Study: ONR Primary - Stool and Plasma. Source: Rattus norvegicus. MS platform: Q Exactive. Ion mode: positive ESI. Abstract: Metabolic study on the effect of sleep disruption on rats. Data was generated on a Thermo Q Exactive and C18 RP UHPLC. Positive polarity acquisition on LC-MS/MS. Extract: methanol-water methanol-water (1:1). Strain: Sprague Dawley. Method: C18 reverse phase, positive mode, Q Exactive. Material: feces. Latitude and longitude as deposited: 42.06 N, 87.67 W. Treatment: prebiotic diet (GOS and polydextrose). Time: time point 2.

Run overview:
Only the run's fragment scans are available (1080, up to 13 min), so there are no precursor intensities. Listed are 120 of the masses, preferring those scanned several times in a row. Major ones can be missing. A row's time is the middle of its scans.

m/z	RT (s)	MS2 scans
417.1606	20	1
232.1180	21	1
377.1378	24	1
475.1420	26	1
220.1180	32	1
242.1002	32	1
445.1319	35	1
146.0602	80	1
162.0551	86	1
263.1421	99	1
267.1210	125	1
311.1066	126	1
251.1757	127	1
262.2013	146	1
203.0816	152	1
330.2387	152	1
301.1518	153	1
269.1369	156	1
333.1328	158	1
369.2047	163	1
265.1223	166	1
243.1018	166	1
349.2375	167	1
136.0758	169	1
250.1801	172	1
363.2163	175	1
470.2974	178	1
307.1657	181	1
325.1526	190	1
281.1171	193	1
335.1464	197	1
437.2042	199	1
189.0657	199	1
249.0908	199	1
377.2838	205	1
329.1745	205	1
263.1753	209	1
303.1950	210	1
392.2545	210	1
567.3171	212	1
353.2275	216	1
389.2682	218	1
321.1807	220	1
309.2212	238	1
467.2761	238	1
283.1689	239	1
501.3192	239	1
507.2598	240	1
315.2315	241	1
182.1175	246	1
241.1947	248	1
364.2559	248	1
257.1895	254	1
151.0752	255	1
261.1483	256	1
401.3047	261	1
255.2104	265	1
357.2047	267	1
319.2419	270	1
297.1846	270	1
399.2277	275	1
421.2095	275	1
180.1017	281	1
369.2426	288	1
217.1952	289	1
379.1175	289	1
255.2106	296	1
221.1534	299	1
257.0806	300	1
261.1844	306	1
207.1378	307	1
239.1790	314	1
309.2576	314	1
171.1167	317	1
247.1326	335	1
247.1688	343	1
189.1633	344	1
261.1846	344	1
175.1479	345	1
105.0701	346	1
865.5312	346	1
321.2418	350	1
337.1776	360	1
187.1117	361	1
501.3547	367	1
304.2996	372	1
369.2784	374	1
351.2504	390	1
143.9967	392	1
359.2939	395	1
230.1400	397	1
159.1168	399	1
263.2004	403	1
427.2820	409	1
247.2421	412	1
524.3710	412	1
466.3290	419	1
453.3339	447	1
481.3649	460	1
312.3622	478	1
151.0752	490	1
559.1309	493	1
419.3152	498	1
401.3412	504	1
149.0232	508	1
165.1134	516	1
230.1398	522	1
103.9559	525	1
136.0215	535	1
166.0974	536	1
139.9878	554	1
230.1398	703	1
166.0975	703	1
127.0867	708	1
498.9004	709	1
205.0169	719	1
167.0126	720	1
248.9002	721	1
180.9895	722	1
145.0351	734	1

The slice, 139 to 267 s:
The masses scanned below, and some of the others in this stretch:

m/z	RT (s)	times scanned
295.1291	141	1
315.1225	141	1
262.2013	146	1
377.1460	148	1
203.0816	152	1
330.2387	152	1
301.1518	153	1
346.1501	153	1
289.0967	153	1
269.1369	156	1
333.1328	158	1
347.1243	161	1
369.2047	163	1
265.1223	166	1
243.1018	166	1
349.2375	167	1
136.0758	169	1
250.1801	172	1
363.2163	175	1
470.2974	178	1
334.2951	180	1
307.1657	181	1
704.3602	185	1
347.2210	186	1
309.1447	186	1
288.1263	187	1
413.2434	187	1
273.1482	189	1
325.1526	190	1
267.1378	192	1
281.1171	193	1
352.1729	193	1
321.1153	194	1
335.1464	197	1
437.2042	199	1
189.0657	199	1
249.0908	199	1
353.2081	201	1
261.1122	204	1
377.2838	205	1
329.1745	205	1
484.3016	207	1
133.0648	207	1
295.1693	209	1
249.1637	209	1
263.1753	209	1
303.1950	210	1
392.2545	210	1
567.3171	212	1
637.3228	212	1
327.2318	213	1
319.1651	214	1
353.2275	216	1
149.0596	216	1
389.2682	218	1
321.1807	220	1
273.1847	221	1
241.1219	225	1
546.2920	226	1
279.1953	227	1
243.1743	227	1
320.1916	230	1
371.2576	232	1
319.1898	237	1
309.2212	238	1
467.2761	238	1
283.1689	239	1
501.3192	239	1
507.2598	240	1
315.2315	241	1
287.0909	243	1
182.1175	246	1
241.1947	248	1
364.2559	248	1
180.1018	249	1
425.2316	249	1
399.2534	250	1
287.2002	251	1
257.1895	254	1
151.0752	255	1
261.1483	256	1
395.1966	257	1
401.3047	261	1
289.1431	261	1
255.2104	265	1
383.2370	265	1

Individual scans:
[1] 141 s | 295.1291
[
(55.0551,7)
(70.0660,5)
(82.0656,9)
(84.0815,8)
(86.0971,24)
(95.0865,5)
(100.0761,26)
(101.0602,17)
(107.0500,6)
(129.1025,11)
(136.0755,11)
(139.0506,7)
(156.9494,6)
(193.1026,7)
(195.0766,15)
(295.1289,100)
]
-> Ion formula probably C14H19N2O5+. Confidence 0.69.
Fragment ions: 55.0551 C4H7+; 70.0660 C4H8N+; 82.0656 C5H8N+; 84.0815 C5H10N+; 86.0971 C5H12N+; 95.0865 C7H11+; 100.0761 C5H10NO+; 101.0602 C5H9O2+; 107.0500 C7H7O+; 129.1025 C6H13N2O+; 136.0755 C8H10NO+; 139.0506 C6H7N2O2+; 195.0766 C9H11N2O3+; 295.1289 C14H19N2O5+ (precursor)

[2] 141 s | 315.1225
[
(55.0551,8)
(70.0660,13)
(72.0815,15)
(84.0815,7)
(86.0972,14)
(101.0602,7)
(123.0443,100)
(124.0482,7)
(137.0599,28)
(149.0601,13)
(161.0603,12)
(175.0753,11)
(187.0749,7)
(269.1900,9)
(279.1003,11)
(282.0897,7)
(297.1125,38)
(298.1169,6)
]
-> Neutral losses: H2O to 297.1125. By mass alone: 123.0443 C7H7O2+, 101.0602 C5H9O2+.

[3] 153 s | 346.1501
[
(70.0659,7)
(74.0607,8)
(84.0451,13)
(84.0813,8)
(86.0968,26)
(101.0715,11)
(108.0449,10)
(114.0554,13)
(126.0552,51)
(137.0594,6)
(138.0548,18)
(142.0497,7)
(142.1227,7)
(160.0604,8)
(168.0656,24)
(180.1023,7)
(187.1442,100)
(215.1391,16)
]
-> Ion formula probably C15H24NO8+. This ion alone may not settle the call. Confidence 0.51.
Fragment ions: 137.0594 C8H9O2+; 160.0604 C6H10NO4+; 168.0656 C8H10NO3+; 180.1023 C10H14NO2+

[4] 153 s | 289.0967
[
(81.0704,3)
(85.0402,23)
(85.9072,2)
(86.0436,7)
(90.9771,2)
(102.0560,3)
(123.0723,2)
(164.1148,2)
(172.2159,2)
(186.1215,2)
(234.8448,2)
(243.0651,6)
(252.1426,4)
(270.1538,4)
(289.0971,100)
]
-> By mass alone: 85.0402 C3H5N2O+, 81.0704 C6H9+.

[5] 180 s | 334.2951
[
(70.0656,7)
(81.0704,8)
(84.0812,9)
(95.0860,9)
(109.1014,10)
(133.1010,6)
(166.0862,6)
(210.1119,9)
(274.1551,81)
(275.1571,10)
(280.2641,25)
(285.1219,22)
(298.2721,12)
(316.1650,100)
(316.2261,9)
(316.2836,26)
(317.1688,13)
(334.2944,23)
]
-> Neutral losses: 3 H2O to 280.2641. By mass alone: 133.1010 C10H13+, 109.1014 C8H13+, 95.0860 C7H11+, 84.0812 C5H10N+, 81.0704 C6H9+, 70.0656 C4H8N+.

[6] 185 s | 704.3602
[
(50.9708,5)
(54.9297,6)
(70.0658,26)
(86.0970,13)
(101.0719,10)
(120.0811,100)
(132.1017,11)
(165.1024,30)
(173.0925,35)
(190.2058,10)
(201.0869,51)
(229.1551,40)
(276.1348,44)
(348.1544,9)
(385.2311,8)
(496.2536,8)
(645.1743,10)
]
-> C33H50N7O10+; most likely C33H49N7O10 as [M+H]+. No structure assigned. Confidence 0.95. Likely class: Polypeptides.
Fragment ions: 70.0658 C4H8N+; 86.0970 C5H12N+; 101.0719 C4H9N2O+; 120.0811 C8H10N+; 132.1017 C6H14NO2+; 165.1024 C9H13N2O+; 173.0925 C7H13N2O3+; 201.0869 C8H13N2O4+; 229.1551 C11H21N2O3+; 276.1348 C14H18N3O3+

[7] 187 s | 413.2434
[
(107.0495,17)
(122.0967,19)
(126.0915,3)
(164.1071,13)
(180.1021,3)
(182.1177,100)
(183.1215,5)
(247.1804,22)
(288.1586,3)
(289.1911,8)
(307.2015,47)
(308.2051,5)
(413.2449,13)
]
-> Ion formula probably C24H33N2O4+. Confidence 0.79.
Fragment ions: 107.0495 C7H7O+; 122.0967 C8H12N+; 164.1071 C10H14NO+; 182.1177 C10H16NO2+; 247.1804 C15H23N2O+; 289.1911 C17H25N2O2+; 307.2015 C17H27N2O3+; 413.2449 C24H33N2O4+ (precursor)

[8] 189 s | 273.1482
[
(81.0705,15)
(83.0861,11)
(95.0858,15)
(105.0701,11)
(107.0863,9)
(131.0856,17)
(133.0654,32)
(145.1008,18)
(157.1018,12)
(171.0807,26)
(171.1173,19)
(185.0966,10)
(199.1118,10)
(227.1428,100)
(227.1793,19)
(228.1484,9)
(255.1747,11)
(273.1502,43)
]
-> C17H21O3+; most likely C17H20O3 as [M+H]+. No structure assigned. Confidence 0.82.
Candidates for C17H20O3 [M+H]+, with the chance of each: CC1(C(=O)O)CCCC2(C)c3ccccc3C(=O)CC12 0.12; CC12CCC3c4ccc(O)cc4CCC3C1COC2=O 0.11; something else 0.77
Fragment ions: 81.0705 C6H9+; 83.0861 C6H11+; 95.0858 C7H11+; 105.0701 C8H9+; 107.0863 C8H11+; 131.0856 C10H11+; 133.0654 C9H9O+; 145.1008 C11H13+; 157.1018 C12H13+; 171.0807 C12H11O+; 171.1173 C13H15+; 185.0966 C13H13O+ (loss of C4H8O2); 199.1118 C14H15O+ (loss of C3H6O2); 227.1428 C16H19O+ (loss of CH2O2); 273.1502 C17H21O3+ (precursor)

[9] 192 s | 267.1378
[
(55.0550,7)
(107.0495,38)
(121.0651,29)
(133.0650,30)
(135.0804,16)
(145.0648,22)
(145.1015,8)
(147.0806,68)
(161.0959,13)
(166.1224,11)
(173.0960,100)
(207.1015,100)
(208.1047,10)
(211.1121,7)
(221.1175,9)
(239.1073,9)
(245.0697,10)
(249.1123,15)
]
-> The ion is C18H19O2+. Confidence 1.00.
Candidates for C18H18O2 [M+H]+, with the chance of each: C=CCc1ccc2c(c1)C(C)C(c1ccc(O)cc1)O2 0.22; Dienestrol, CC=C(C(=CC)c1ccc(O)cc1)c1ccc(O)cc1 0.03; something else 0.75
Fragment ions: 55.0550 C4H7+; 107.0495 C7H7O+; 121.0651 C8H9O+; 133.0650 C9H9O+; 135.0804 C9H11O+; 145.0648 C10H9O+; 145.1015 C11H13+; 147.0806 C10H11O+; 161.0959 C11H13O+; 173.0960 C12H13O+ (loss of C6H6O); 211.1121 C15H15O+ (loss of C3H4O); 239.1073 C16H15O2+ (loss of C2H4)

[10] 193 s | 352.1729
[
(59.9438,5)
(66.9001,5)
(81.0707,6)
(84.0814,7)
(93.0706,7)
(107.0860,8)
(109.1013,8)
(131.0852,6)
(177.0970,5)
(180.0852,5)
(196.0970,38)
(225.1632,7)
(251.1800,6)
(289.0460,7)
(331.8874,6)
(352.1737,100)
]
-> By mass alone: 109.1013 C8H13+, 107.0860 C8H11+, 84.0814 C5H10N+. Commonly read as 84.0814 (lysine or pipecolate immonium), though other structures fit.

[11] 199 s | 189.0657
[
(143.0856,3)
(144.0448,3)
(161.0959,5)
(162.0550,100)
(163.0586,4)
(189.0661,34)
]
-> C10H9N2O2+; most likely C10H8N2O2 as [M+H]+. No structure assigned. Confidence 0.99.
Candidates for C10H8N2O2 [M+H]+, with the chance of each: 4-oxo-1H-quinoline-2-carboxamide, NC(=O)c1cc(=O)c2ccccc2[nH]1 0.09; 8-hydroxyquinoline-2-carboxamide, NC(=O)c1ccc2cccc(O)c2n1 0.07; something else 0.84
Fragment ions: 162.0550 C9H8NO2+ (loss of HCN); 189.0661 C10H9N2O2+ (precursor)

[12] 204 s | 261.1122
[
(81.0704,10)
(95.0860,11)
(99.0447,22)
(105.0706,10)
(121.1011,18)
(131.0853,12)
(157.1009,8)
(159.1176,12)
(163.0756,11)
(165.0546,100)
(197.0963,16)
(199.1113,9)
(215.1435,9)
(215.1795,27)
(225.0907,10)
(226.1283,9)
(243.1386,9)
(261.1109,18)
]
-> Ion formula probably C15H17O4+. Confidence 0.88.
Fragment ions: 81.0704 C6H9+; 95.0860 C7H11+; 99.0447 C5H7O2+; 105.0706 C8H9+; 121.1011 C9H13+; 131.0853 C10H11+; 157.1009 C12H13+; 159.1176 C12H15+; 163.0756 C10H11O2+ (loss of C5H6O2); 165.0546 C9H9O3+ (loss of C6H8O); 197.0963 C14H13O+ (loss of CH2O2 + H2O); 199.1113 C14H15O+ (loss of CH2O3); 225.0907 C15H13O2+ (loss of 2 H2O); 261.1109 C15H17O4+ (precursor)

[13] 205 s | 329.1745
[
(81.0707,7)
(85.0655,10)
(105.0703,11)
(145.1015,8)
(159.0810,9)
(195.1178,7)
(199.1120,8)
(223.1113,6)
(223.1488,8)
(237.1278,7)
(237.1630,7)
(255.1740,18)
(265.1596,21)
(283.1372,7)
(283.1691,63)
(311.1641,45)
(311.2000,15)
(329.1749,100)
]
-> The ion is C20H25O4+. Confidence 1.00.
Fragment ions: 81.0707 C6H9+; 85.0655 C5H9O+; 105.0703 C8H9+; 145.1015 C11H13+; 159.0810 C11H11O+; 195.1178 C15H15+; 199.1120 C14H15O+; 223.1113 C16H15O+; 223.1488 C17H19+; 237.1278 C17H17O+ (loss of C3H8O3); 255.1740 C18H23O+ (loss of C2H2O3); 265.1596 C19H21O+ (loss of CH2O2 + H2O); 283.1691 C19H23O2+ (loss of CH2O2); 311.1641 C20H23O3+ (loss of H2O); 329.1749 C20H25O4+ (precursor)

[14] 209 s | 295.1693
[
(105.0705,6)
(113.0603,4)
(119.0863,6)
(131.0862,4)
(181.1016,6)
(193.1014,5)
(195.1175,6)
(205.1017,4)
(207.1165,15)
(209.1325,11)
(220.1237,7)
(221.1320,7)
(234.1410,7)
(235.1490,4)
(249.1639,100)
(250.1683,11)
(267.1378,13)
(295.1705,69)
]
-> The ion is C20H23O2+. Confidence 1.00.
Fragment ions: 105.0705 C8H9+; 113.0603 C6H9O2+; 119.0863 C9H11+; 131.0862 C10H11+; 181.1016 C14H13+; 193.1014 C15H13+; 195.1175 C15H15+; 207.1165 C16H15+ (loss of C4H8O2); 209.1325 C16H17+ (loss of C4H6O2); 221.1320 C17H17+ (loss of C3H6O2); 249.1639 C19H21+ (loss of CH2O2); 267.1378 C18H19O2+ (loss of C2H4); 295.1705 C20H23O2+ (precursor)

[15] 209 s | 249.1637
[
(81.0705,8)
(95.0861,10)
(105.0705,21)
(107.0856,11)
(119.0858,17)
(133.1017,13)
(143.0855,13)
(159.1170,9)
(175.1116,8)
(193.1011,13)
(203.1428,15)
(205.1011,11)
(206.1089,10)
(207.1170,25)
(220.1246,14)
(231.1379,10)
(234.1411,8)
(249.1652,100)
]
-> Ion formula probably C19H21+. Confidence 0.88.
Fragment ions: 81.0705 C6H9+; 95.0861 C7H11+; 105.0705 C8H9+; 107.0856 C8H11+; 119.0858 C9H11+; 133.1017 C10H13+; 143.0855 C11H11+; 159.1170 C12H15+ (loss of C7H6); 193.1011 C15H13+ (loss of C4H8); 205.1011 C16H13+ (loss of C3H8); 206.1089 C16H14+•; 207.1170 C16H15+ (loss of C3H6); 220.1246 C17H16+•; 234.1411 C18H18+•; 249.1652 C19H21+ (precursor)

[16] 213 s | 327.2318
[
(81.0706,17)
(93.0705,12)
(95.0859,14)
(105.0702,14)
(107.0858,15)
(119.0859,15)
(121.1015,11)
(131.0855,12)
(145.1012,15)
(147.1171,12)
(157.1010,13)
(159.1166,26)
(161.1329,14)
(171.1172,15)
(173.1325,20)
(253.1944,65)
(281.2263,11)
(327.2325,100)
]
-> The ion is C22H31O2+. Confidence 1.00.
Fragment ions: 81.0706 C6H9+; 93.0705 C7H9+; 95.0859 C7H11+; 105.0702 C8H9+; 107.0858 C8H11+; 119.0859 C9H11+; 121.1015 C9H13+; 131.0855 C10H11+; 145.1012 C11H13+; 147.1171 C11H15+; 157.1010 C12H13+; 159.1166 C12H15+; 161.1329 C12H17+; 171.1172 C13H15+; 173.1325 C13H17+; 281.2263 C21H29+ (loss of CH2O2); 327.2325 C22H31O2+ (precursor)

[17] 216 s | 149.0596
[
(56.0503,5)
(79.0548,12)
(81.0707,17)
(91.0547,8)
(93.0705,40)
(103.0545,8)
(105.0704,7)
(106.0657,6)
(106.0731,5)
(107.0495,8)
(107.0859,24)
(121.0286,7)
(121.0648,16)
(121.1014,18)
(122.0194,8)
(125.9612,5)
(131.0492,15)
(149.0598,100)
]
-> The ion is C9H9O2+. Confidence 1.00.
Fragment ions: 79.0548 C6H7+ (loss of C3H2O2); 91.0547 C7H7+ (loss of C2H2O2); 93.0705 C7H9+ (loss of C2O2); 103.0545 C8H7+ (loss of CH2O2); 105.0704 C8H9+ (loss of CO2); 107.0495 C7H7O+ (loss of C2H2O); 121.0286 C7H5O2+ (loss of C2H4); 121.0648 C8H9O+ (loss of CO); 131.0492 C9H7O+ (loss of H2O); 149.0598 C9H9O2+ (precursor)

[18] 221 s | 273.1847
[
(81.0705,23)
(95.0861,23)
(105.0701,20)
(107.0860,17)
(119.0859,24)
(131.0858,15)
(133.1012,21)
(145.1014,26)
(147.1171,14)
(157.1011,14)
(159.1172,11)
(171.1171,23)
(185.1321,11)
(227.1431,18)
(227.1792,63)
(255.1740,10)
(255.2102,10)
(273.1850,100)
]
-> The ion is C18H25O2+. Confidence 1.00.
Fragment ions: 81.0705 C6H9+; 95.0861 C7H11+; 105.0701 C8H9+; 107.0860 C8H11+; 119.0859 C9H11+; 131.0858 C10H11+; 133.1012 C10H13+; 145.1014 C11H13+; 147.1171 C11H15+; 157.1011 C12H13+; 159.1172 C12H15+; 171.1171 C13H15+; 185.1321 C14H17+ (loss of C4H8O2); 227.1431 C16H19O+ (loss of C2H6O); 227.1792 C17H23+ (loss of CH2O2); 255.1740 C18H23O+ (loss of H2O); 273.1850 C18H25O2+ (precursor)

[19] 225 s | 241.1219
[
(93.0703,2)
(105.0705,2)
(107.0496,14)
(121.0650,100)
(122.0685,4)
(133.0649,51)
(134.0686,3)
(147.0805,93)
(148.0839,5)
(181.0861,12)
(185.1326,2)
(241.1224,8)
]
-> The ion is C16H17O2+. Confidence 1.00.
Fragment ions: 107.0496 C7H7O+; 121.0650 C8H9O+; 133.0649 C9H9O+; 147.0805 C10H11O+ (loss of C6H6O); 241.1224 C16H17O2+ (precursor)

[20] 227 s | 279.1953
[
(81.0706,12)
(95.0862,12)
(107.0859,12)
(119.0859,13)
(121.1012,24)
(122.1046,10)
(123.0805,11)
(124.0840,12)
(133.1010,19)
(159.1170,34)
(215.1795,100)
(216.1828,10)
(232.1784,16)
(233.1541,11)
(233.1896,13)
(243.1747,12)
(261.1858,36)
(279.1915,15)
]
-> C17H27O3+; most likely C17H26O3 as [M+H]+. No structure assigned. Confidence 0.74.
Fragment ions: 81.0706 C6H9+; 95.0862 C7H11+; 107.0859 C8H11+; 119.0859 C9H11+; 121.1012 C9H13+; 123.0805 C8H11O+; 133.1010 C10H13+; 159.1170 C12H15+; 215.1795 C16H23+ (loss of CH2O2 + H2O); 233.1541 C15H21O2+ (loss of C2H6O); 233.1896 C16H25O+ (loss of CH2O2); 243.1747 C17H23O+ (loss of 2 H2O); 261.1858 C17H25O2+ (loss of H2O)

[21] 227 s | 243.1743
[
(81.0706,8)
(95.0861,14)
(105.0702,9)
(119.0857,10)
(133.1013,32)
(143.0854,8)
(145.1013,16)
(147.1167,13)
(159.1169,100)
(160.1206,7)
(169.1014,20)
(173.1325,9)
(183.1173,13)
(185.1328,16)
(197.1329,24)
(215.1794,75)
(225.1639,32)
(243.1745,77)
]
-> Comes out with scan 20, and the two masses fit one molecule, C17H26O3, as [M+H]+ there and [M+H-2H2O]+ here. So this ion is probably C17H23O+.
Fragment ions: 81.0706 C6H9+; 95.0861 C7H11+; 105.0702 C8H9+; 119.0857 C9H11+; 133.1013 C10H13+; 143.0854 C11H11+; 145.1013 C11H13+ (loss of C6H10O); 147.1167 C11H15+ (loss of C6H8O); 159.1169 C12H15+ (loss of C5H8O); 169.1014 C13H13+ (loss of C4H10O); 173.1325 C13H17+ (loss of C4H6O); 183.1173 C14H15+ (loss of C3H8O); 185.1328 C14H17+ (loss of C3H6O); 197.1329 C15H17+ (loss of C2H6O); 215.1794 C16H23+ (loss of CO); 225.1639 C17H21+ (loss of H2O); 243.1745 C17H23O+ (precursor)

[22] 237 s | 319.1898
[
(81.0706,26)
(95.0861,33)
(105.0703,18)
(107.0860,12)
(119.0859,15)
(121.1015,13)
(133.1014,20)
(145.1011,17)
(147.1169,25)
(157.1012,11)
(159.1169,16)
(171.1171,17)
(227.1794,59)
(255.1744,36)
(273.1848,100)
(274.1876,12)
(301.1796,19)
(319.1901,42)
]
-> C19H27O4+; most likely C19H26O4 as [M+H]+. No structure assigned. Confidence 0.93.
Fragment ions: 81.0706 C6H9+; 95.0861 C7H11+; 105.0703 C8H9+; 107.0860 C8H11+; 119.0859 C9H11+; 121.1015 C9H13+; 133.1014 C10H13+; 145.1011 C11H13+; 147.1169 C11H15+; 157.1012 C12H13+; 159.1169 C12H15+; 171.1171 C13H15+; 227.1794 C17H23+ (loss of C2H4O4); 255.1744 C18H23O+ (loss of CH2O2 + H2O); 273.1848 C18H25O2+ (loss of CH2O2); 301.1796 C19H25O3+ (loss of H2O); 319.1901 C19H27O4+ (precursor)

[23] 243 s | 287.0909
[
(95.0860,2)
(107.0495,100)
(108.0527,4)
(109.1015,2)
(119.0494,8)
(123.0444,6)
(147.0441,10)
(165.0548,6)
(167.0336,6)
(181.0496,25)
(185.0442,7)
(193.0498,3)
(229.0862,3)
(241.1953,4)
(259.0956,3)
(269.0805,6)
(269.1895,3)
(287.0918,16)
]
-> C16H15O5+; most likely C16H14O5 as [M+H]+. No structure assigned. Confidence 0.87.
Fragment ions: 107.0495 C7H7O+; 119.0494 C8H7O+; 123.0444 C7H7O2+; 147.0441 C9H7O2+; 165.0548 C9H9O3+; 167.0336 C8H7O4+; 181.0496 C9H9O4+; 185.0442 C8H9O5+; 269.0805 C16H13O4+ (loss of H2O); 287.0918 C16H15O5+ (precursor)

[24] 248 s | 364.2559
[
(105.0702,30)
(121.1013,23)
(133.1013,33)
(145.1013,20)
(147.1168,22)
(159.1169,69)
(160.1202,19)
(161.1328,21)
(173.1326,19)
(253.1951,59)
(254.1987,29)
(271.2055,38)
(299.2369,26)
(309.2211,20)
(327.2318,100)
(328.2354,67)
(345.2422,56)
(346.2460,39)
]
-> C22H35O4+; most likely C22H34O4 as [M+H]+. No structure assigned. Confidence 0.79. Likely class: Steroids and steroid derivatives. The selected precursor is its M+1 isotope peak.

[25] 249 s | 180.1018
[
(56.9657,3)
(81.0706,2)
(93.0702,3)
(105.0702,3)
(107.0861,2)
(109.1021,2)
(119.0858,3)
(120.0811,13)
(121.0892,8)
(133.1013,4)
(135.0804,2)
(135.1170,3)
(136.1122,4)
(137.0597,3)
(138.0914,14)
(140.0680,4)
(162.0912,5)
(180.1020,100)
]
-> The ion is C10H14NO2+. Confidence 0.94.
Fragment ions: 81.0706 C6H9+ (loss of C4H5NO2); 93.0702 C7H9+ (loss of C3H5NO2); 105.0702 C8H9+ (loss of C2H5NO2); 107.0861 C8H11+ (loss of C2H3NO2); 109.1021 C8H13+ (loss of C2HNO2); 119.0858 C9H11+ (loss of CH3NO2); 120.0811 C8H10N+ (loss of C2H4O2); 121.0892 C8H11N+•; 135.0804 C9H11O+ (loss of CH3NO); 136.1122 C9H14N+ (loss of CO2); 137.0597 C8H9O2+ (loss of C2H5N); 138.0914 C8H12NO+ (loss of C2H2O); 162.0912 C10H12NO+ (loss of H2O); 180.1020 C10H14NO2+ (precursor)

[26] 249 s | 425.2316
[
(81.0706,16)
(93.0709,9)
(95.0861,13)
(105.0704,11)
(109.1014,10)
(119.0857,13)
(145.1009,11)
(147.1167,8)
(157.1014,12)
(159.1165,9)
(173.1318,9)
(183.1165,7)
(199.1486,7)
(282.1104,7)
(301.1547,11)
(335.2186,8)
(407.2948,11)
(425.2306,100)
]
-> Ion formula probably C26H33O5+. Confidence 0.84.
Fragment ions: 81.0706 C6H9+; 93.0709 C7H9+; 95.0861 C7H11+; 105.0704 C8H9+; 109.1014 C8H13+; 119.0857 C9H11+; 145.1009 C11H13+; 147.1167 C11H15+; 157.1014 C12H13+; 159.1165 C12H15+; 173.1318 C13H17+; 183.1165 C14H15+; 199.1486 C15H19+; 425.2306 C26H33O5+ (precursor)

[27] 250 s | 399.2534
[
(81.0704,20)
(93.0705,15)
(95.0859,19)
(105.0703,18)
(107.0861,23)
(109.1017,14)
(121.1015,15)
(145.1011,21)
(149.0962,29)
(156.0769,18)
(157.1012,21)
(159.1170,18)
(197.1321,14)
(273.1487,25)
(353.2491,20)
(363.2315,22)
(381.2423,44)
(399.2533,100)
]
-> Ion formula probably C25H35O4+. Confidence 0.78.
Fragment ions: 81.0704 C6H9+; 93.0705 C7H9+; 95.0859 C7H11+; 105.0703 C8H9+; 107.0861 C8H11+; 109.1017 C8H13+; 121.1015 C9H13+; 145.1011 C11H13+; 149.0962 C10H13O+; 157.1012 C12H13+; 159.1170 C12H15+; 197.1321 C15H17+; 273.1487 C17H21O3+; 353.2491 C24H33O2+ (loss of CH2O2); 363.2315 C25H31O2+ (loss of 2 H2O); 381.2423 C25H33O3+ (loss of H2O); 399.2533 C25H35O4+ (precursor)

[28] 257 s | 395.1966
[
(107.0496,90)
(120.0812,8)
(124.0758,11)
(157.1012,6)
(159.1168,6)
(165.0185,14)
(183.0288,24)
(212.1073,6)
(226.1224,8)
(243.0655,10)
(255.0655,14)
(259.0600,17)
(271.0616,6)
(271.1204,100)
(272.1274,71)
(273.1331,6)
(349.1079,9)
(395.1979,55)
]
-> Ion formula probably C23H27N2O4+. A better scan would help confirm this. Confidence 0.80.
Fragment ions: 107.0496 C7H7O+; 120.0812 C8H10N+; 124.0758 C7H10NO+; 157.1012 C12H13+; 159.1168 C12H15+; 165.0185 C8H5O4+; 212.1073 C14H14NO+; 226.1224 C15H16NO+; 243.0655 C14H11O4+; 255.0655 C15H11O4+; 271.1204 C16H17NO3+•; 395.1979 C23H27N2O4+ (precursor)

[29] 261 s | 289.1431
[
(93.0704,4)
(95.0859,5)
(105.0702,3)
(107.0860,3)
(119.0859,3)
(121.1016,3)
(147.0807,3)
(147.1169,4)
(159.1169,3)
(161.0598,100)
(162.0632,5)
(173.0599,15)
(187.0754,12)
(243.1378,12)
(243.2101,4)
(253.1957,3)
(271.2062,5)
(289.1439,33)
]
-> The ion is C17H21O4+. Confidence 1.00. Likely class: Prenol lipids.
Fragment ions: 95.0859 C7H11+; 147.1169 C11H15+; 161.0598 C10H9O2+; 173.0599 C11H9O2+; 187.0754 C12H11O2+; 243.1378 C16H19O2+ (loss of CH2O2); 289.1439 C17H21O4+ (precursor)

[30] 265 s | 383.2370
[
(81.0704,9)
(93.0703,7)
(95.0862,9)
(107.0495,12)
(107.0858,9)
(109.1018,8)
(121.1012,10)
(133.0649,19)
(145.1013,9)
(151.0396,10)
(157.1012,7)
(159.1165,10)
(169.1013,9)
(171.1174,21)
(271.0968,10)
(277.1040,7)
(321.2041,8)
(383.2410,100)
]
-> By mass alone: 171.1174 C13H15+, 169.1013 C13H13+, 157.1012 C12H13+, 145.1013 C11H13+, 121.1012 C9H13+, 109.1018 C8H13+, 107.0858 C8H11+, 107.0495 C7H7O+, 95.0862 C7H11+, 93.0703 C7H9+, 81.0704 C6H9+. Formula candidates: C28H31O+, score 0.49.

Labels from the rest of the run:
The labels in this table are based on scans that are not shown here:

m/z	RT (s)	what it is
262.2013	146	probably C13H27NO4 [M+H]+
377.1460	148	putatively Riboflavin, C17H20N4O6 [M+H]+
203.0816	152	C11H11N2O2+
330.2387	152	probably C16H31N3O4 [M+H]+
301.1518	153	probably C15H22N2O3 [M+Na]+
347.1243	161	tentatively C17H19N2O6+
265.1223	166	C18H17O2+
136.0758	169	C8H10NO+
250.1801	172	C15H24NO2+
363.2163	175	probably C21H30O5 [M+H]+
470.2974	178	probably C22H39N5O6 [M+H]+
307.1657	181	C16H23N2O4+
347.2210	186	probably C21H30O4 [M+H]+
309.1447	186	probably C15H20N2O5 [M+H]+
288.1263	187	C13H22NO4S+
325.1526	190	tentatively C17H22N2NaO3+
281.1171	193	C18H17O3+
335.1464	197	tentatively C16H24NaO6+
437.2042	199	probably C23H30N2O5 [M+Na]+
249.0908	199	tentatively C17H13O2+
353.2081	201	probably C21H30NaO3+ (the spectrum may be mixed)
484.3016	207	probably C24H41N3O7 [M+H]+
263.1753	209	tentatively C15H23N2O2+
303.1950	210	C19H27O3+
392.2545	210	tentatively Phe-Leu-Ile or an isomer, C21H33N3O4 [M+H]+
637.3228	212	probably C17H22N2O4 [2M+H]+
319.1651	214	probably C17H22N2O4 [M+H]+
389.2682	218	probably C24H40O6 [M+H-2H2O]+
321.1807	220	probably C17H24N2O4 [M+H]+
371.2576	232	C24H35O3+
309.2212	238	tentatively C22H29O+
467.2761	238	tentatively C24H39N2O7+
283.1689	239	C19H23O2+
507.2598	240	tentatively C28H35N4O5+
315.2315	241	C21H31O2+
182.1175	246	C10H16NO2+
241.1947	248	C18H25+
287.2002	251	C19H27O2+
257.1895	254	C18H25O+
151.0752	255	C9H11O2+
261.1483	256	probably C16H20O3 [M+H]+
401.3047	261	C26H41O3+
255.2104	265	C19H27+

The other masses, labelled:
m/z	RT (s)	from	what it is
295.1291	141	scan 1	tentatively C14H19N2O5+
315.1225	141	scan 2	not assigned
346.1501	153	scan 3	tentatively C15H24NO8+
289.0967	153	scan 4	not assigned
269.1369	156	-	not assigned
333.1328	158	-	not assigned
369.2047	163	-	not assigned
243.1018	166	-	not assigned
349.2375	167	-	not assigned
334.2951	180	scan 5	not assigned
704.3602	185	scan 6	probably C33H49N7O10 [M+H]+
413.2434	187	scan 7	tentatively C24H33N2O4+
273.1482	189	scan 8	probably C17H20O3 [M+H]+
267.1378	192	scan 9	C18H19O2+
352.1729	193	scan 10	not assigned
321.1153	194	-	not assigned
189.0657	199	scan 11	probably C10H8N2O2 [M+H]+
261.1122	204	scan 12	tentatively C15H17O4+
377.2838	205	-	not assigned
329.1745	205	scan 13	C20H25O4+
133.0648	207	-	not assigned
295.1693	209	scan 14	C20H23O2+
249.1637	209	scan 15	tentatively C19H21+
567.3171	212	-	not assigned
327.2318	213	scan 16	C22H31O2+
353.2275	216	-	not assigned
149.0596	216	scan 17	C9H9O2+
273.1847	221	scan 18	C18H25O2+
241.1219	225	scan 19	C16H17O2+
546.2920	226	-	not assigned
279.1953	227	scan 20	probably C17H26O3 [M+H]+
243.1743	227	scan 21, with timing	probably [M+H-2H2O]+ of the molecule that gives 279.1953 (C17H26O3)
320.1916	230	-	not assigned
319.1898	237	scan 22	probably C19H26O4 [M+H]+
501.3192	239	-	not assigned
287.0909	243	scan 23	probably C16H14O5 [M+H]+
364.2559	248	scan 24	perhaps an isotope peak of C22H35O4+
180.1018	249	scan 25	C10H14NO2+
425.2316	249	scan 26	tentatively C26H33O5+
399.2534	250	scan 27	tentatively C25H35O4+
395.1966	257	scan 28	tentatively C23H27N2O4+
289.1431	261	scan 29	C17H21O4+
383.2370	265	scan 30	not assigned

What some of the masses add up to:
- At 227 s, 2 masses probably come from one molecule, C17H26O3: 279.1953 [M+H]+ and 243.1743 [M+H-2H2O]+.